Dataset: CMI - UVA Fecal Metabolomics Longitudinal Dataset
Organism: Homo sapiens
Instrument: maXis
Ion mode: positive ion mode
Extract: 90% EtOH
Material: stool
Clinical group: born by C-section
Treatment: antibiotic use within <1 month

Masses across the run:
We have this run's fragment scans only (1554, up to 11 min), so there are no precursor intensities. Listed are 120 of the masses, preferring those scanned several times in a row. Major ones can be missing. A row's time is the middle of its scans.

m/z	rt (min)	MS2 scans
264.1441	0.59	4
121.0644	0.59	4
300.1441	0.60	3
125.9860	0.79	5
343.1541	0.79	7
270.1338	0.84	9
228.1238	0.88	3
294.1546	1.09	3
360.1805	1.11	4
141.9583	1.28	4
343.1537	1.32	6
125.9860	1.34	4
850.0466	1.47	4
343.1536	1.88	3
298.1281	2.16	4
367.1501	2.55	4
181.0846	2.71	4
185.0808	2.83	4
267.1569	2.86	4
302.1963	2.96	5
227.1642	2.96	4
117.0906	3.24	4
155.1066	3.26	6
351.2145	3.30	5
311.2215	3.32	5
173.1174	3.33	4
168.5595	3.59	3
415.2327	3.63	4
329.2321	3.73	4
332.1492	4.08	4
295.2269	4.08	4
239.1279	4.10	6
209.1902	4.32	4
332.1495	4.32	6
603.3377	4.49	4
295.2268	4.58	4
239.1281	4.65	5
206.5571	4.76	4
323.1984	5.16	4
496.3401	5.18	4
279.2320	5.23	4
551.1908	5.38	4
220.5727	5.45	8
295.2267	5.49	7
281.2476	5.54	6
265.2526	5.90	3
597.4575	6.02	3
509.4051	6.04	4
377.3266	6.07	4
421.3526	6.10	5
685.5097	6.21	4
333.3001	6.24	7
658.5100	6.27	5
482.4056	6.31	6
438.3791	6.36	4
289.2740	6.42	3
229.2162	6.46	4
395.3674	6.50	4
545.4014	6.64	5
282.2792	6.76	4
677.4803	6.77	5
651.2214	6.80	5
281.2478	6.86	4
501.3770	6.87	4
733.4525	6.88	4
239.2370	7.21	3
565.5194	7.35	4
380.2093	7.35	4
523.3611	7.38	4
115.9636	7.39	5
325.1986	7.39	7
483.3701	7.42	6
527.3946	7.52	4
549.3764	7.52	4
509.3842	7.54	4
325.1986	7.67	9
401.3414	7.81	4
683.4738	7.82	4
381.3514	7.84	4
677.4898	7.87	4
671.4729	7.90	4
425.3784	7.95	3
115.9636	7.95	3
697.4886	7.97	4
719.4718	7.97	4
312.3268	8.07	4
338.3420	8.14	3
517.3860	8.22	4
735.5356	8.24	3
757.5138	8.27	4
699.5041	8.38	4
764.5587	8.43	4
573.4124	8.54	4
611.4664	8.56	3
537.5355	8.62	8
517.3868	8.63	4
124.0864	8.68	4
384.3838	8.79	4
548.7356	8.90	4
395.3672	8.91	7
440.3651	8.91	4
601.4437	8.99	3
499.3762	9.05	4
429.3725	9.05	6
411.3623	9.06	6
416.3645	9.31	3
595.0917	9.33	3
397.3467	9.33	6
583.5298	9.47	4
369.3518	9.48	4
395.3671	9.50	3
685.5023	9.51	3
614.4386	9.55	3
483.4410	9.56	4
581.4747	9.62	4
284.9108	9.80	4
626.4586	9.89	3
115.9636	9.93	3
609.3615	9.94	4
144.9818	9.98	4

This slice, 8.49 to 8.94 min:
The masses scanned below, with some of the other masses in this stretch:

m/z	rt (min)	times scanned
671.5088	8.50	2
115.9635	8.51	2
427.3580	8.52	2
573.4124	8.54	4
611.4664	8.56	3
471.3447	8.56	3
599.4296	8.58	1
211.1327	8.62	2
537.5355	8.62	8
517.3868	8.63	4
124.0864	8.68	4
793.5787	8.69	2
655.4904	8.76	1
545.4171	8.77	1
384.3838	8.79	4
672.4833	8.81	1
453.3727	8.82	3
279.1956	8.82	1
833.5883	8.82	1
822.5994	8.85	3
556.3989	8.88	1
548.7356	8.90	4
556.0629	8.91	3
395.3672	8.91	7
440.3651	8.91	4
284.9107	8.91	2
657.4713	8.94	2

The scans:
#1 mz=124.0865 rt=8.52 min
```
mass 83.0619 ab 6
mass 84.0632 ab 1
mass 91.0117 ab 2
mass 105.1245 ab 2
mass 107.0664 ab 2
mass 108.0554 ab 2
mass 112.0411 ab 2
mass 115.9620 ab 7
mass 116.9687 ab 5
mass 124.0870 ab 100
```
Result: Ion formula C6H10N3+; adduct and structure open. A better scan would help confirm this.

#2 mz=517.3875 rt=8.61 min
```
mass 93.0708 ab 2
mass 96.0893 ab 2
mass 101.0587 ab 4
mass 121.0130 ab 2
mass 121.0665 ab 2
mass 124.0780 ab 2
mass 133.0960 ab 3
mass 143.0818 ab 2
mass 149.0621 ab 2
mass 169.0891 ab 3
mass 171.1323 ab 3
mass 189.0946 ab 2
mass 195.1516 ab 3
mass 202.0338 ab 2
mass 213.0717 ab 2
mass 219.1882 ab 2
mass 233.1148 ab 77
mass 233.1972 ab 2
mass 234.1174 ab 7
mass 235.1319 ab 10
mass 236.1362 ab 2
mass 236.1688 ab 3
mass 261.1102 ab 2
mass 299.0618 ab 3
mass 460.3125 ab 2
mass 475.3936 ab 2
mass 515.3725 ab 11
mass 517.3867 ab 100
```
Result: Tentative composition C30H54NaO5+. A better scan would help confirm this. Confidence 0.63.
Peak formulas, by exact mass:
m/z 101.0587 C5H9O2+
m/z 233.1148 C12H18NaO3+
m/z 235.1319 C14H19O3+
m/z 517.3867 precursor

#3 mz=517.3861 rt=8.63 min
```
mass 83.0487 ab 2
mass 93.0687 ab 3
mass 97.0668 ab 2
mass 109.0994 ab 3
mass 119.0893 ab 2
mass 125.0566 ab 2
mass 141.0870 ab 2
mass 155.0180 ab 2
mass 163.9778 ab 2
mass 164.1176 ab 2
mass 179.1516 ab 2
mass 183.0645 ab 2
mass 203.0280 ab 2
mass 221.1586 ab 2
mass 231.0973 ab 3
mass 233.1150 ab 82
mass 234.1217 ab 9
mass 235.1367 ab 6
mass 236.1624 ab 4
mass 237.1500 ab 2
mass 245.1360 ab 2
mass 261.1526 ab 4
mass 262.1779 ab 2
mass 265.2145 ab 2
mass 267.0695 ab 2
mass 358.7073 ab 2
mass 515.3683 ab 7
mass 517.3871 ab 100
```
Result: C30H54NaO5+; most likely C30H54O5 as [M+Na]+. No structure assigned. A better scan would help confirm this. Confidence 0.82.
Peak formulas, by exact mass:
m/z 93.0687 C7H9+
m/z 233.1150 C12H18NaO3+
m/z 517.3871 precursor

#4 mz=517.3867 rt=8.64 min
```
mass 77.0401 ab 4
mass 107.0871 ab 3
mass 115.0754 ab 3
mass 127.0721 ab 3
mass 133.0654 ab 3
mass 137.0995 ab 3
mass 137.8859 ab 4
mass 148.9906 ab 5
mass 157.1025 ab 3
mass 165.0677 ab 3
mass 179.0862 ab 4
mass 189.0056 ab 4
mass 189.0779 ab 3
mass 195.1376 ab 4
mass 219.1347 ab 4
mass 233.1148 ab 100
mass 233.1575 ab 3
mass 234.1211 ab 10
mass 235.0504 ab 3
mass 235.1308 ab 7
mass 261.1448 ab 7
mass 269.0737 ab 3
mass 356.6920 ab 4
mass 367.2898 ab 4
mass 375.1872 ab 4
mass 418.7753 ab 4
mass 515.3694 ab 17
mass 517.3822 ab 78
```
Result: C30H54NaO5+; most likely C30H54O5 as [M+Na]+. No structure assigned. A better scan would help confirm this. Confidence 0.82.
Peak formulas, by exact mass:
m/z 233.1148 C12H18NaO3+
m/z 235.1308 C12H20NaO3+
m/z 261.1448 C14H22NaO3+
m/z 517.3822 precursor

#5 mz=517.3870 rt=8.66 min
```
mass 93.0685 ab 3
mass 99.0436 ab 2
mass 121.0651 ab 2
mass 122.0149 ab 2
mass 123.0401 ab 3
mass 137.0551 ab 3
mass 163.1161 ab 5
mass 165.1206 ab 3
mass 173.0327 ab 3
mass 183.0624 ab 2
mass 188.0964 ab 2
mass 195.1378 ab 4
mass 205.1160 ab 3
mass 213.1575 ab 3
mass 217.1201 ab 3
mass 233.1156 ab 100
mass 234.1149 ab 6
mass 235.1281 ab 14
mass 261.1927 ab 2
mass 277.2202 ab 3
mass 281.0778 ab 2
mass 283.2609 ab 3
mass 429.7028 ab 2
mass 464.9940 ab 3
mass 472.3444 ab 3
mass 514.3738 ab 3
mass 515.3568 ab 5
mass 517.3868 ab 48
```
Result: Ion formula C30H54NaO5+; adduct and structure open. A better scan would help confirm this.

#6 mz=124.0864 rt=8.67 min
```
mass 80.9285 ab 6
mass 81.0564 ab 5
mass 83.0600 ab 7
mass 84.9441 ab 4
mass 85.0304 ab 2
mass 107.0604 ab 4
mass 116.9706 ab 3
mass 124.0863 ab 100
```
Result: Ion formula C6H10N3+; adduct and structure open. Confidence 0.97. Likely class: Diazines. A better scan would help confirm this.
Peak formulas, by exact mass:
m/z 83.0600 C4H7N2+
m/z 107.0604 C6H7N2+
m/z 124.0863 precursor

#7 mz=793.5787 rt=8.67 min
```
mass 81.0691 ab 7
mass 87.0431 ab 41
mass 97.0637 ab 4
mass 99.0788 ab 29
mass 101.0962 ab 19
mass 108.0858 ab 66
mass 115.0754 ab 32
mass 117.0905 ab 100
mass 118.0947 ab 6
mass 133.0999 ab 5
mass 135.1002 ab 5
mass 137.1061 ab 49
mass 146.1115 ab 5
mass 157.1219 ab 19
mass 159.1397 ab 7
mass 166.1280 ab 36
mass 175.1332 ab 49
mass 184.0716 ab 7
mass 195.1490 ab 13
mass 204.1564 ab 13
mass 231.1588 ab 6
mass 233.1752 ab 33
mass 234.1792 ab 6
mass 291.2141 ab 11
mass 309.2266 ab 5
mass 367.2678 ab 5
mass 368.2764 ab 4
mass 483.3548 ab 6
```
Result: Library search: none. No confident formula. By mass alone: 157.1219 C9H17O2+, 117.0905 C6H13O2+, 115.0754 C6H11O2+, 101.0962 C6H13O+, 81.0691 C6H9+.

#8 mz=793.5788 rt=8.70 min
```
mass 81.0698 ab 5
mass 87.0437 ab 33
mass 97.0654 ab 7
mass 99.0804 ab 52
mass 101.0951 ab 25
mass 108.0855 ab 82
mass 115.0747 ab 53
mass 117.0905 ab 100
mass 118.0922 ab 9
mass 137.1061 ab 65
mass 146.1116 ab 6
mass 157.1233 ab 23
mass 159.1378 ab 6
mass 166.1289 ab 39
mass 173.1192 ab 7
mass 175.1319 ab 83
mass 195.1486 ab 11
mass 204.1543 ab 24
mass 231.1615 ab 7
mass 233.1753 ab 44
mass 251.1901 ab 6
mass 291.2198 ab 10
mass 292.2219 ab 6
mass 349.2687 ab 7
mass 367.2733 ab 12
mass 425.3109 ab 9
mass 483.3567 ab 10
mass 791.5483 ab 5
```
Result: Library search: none. No confident formula. By mass alone: 159.1378 C9H19O2+, 117.0905 C6H13O2+, 115.0747 C6H11O2+, 99.0804 C6H11O+, 87.0437 C4H7O2+, 81.0698 C6H9+.

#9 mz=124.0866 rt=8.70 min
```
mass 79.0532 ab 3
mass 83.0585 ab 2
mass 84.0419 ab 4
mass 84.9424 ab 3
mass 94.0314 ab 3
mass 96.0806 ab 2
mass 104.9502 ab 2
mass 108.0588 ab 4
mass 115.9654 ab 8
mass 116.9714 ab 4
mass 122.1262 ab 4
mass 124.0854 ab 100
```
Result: Tentative composition C6H10N3+. A better scan would help confirm this.

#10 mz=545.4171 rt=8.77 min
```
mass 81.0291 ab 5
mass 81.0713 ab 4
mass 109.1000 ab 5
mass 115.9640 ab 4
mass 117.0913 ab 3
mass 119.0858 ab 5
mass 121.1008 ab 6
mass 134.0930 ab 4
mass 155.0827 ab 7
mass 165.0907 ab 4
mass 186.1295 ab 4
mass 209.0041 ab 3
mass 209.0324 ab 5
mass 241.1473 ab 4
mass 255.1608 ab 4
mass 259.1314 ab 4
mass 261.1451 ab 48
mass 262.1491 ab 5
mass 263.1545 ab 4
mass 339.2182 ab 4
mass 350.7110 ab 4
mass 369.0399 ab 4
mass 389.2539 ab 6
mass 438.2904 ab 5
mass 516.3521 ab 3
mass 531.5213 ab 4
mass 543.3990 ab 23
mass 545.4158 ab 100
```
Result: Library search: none. No confident formula. By mass alone: 165.0907 C10H13O2+, 121.1008 C9H13+, 119.0858 C9H11+, 117.0913 C6H13O2+.

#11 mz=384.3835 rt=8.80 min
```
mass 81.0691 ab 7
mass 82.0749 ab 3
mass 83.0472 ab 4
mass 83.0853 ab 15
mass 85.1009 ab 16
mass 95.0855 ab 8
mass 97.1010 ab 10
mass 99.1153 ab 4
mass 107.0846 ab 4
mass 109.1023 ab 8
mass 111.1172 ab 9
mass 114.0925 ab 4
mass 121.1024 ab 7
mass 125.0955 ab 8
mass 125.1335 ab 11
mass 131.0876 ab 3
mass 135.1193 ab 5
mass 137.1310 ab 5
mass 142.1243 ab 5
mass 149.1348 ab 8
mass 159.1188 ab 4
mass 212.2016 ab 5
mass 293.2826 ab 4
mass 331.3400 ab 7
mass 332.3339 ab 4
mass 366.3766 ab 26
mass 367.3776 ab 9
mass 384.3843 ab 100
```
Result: Tentative composition C24H50NO2+.

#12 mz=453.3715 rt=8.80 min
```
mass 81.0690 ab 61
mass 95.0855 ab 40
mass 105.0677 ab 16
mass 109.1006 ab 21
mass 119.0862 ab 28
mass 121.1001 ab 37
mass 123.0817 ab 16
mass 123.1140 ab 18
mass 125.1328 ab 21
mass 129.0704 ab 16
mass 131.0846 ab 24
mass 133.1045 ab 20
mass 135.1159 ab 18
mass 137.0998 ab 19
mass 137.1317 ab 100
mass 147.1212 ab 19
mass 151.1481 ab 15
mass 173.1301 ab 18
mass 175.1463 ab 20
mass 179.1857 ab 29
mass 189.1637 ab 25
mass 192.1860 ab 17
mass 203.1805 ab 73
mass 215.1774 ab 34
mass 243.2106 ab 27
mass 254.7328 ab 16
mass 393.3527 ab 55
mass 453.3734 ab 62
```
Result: Tentative composition C31H49O2+.

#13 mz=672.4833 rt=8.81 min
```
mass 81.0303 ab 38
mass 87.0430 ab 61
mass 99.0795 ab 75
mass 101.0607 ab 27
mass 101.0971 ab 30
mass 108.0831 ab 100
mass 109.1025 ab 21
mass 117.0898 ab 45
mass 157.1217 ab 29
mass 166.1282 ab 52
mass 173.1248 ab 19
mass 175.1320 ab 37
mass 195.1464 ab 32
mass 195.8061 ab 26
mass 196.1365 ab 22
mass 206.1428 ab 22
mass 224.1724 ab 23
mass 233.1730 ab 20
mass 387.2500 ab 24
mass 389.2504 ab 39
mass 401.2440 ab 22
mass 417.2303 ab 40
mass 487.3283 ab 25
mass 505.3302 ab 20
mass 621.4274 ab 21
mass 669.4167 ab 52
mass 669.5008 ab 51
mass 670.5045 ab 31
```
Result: Tentative composition C40H66NO7+.

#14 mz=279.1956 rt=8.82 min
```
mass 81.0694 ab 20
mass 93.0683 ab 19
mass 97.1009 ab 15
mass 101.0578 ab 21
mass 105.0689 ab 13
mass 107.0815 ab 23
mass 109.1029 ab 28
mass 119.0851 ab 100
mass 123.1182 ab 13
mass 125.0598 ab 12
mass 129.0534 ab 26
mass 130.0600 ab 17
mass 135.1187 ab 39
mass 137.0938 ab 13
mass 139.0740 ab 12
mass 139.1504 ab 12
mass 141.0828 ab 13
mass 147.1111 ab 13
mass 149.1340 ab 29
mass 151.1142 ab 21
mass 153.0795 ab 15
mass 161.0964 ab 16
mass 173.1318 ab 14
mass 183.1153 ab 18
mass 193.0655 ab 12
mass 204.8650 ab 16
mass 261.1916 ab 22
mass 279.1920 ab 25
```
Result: Ion formula C17H27O3+; adduct and structure open. Some main peaks are unassigned, so the spectrum may be mixed.

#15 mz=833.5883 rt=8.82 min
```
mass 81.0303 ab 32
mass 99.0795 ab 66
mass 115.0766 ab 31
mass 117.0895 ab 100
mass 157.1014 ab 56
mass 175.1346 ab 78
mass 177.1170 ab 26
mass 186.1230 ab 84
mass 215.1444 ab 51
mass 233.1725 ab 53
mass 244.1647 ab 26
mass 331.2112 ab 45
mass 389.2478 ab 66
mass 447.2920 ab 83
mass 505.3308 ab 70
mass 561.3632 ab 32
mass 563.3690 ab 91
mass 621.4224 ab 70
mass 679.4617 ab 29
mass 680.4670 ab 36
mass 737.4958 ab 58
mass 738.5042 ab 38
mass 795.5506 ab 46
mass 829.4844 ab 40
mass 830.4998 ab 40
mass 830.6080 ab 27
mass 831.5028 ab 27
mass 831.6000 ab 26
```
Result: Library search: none. No confident formula. By mass alone: 157.1014 C12H13+.

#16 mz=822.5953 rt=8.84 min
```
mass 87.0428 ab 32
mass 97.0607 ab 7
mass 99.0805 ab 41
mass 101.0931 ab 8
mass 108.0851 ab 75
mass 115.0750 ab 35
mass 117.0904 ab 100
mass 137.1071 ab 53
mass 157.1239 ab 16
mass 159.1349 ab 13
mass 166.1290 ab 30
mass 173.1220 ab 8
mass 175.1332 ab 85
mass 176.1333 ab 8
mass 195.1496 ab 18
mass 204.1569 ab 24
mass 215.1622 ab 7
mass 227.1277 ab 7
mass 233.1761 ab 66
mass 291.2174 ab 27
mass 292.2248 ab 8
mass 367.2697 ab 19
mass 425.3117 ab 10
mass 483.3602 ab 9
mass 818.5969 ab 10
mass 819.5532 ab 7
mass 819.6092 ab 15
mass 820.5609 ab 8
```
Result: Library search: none. No confident formula. By mass alone: 137.1071 C8H13N2+, 117.0904 C6H13O2+, 115.0750 C6H11O2+, 99.0805 C6H11O+.

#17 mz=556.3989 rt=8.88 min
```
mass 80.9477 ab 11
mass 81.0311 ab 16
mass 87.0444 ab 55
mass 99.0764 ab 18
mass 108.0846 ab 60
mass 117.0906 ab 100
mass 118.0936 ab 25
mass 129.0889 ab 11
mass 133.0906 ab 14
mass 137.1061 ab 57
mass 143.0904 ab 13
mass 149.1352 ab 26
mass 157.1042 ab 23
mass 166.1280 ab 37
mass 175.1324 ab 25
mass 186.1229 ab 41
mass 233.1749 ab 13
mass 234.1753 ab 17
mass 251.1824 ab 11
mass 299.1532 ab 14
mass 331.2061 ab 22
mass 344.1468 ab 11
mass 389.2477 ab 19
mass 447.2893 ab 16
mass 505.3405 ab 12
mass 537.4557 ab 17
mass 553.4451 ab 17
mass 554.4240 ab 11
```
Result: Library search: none. No confident formula. By mass alone: 117.0906 C6H13O2+, 87.0444 C4H7O2+.

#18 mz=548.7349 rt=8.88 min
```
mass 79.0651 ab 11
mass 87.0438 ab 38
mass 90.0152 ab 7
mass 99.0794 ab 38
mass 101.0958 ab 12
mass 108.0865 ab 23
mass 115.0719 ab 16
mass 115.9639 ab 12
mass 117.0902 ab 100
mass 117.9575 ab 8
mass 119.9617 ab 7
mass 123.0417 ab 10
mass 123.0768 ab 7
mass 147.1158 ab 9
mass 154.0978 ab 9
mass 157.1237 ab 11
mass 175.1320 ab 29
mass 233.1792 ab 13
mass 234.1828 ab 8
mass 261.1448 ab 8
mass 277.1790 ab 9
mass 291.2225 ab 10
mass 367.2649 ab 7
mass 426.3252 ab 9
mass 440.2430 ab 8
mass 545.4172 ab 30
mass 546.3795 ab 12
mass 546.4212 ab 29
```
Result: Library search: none. No confident formula. By mass alone: 101.0958 C6H13O+, 87.0438 C4H7O2+.

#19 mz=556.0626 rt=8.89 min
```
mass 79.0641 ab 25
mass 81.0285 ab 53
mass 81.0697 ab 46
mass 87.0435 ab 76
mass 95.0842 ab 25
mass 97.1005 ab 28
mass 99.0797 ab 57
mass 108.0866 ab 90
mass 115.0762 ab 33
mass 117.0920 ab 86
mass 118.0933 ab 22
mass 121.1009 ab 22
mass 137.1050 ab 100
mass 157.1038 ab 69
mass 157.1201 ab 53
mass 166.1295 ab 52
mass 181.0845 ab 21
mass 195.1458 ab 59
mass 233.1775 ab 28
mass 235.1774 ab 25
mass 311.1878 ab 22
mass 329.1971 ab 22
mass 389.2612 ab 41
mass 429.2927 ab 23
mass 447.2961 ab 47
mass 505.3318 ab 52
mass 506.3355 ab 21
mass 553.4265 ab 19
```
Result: Tentative composition C22H18Cl2F6N3O3+. A better scan would help confirm this.

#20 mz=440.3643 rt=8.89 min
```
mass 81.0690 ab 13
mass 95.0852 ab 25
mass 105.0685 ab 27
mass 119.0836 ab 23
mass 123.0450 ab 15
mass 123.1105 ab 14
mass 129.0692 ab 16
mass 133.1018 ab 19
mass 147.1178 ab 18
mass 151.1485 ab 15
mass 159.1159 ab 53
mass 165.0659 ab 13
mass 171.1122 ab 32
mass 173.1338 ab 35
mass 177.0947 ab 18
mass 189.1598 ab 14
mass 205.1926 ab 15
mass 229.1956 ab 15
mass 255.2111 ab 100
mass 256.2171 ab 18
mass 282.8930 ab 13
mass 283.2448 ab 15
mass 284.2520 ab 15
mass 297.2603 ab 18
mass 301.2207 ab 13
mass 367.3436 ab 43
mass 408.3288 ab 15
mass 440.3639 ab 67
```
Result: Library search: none. No confident formula. By mass alone: 171.1122 C8H15N2O2+, 159.1159 C12H15+, 129.0692 C10H9+, 95.0852 C7H11+.

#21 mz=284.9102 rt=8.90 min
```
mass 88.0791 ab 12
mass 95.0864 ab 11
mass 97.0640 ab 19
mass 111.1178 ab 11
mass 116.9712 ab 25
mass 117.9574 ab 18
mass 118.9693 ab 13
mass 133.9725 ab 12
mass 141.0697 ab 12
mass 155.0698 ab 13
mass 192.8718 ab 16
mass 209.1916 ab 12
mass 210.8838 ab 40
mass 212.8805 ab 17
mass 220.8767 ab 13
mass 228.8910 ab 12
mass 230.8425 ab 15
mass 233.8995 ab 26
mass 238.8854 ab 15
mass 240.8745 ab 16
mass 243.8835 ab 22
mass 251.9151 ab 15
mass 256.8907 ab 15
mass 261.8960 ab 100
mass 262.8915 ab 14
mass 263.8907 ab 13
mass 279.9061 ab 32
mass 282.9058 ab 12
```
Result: Reads as inorganic or metal-containing ion. Confidence 0.65.

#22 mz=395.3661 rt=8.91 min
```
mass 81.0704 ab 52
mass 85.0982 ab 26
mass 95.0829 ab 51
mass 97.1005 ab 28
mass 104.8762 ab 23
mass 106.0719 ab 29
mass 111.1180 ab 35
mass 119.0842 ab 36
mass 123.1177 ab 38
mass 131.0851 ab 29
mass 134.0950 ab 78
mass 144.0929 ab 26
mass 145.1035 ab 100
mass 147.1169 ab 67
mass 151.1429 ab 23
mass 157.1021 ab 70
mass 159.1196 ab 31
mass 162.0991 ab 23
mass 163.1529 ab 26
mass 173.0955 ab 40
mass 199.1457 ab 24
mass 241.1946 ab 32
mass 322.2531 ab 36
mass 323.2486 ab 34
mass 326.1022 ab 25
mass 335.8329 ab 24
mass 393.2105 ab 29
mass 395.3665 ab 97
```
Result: Tentative composition C29H47+. A better scan would help confirm this. Some main peaks are unassigned, so the spectrum may be mixed.

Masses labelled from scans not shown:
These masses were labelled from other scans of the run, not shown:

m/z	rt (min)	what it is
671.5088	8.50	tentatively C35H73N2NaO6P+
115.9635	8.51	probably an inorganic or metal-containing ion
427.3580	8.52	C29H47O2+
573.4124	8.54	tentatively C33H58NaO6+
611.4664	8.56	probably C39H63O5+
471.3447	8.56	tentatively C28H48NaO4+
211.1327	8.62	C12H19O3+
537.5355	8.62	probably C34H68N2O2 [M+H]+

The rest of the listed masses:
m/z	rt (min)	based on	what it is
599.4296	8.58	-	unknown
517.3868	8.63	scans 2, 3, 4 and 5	probably C30H54O5 [M+Na]+
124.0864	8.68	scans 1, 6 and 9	probably C6H10N3+
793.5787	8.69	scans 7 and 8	unknown
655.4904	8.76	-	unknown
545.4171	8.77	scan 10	unknown
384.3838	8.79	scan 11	tentatively C24H50NO2+
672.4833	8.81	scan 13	tentatively C40H66NO7+
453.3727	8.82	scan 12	tentatively C31H49O2+
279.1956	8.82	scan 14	probably C17H27O3+ (the spectrum may be mixed)
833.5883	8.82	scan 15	unknown
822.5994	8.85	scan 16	unknown
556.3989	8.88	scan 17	unknown
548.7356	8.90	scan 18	unknown
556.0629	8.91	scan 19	tentatively C22H18Cl2F6N3O3+
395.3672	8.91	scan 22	tentatively C29H47+ (the spectrum may be mixed)
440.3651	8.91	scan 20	unknown
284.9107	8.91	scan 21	probably an inorganic or metal-containing ion
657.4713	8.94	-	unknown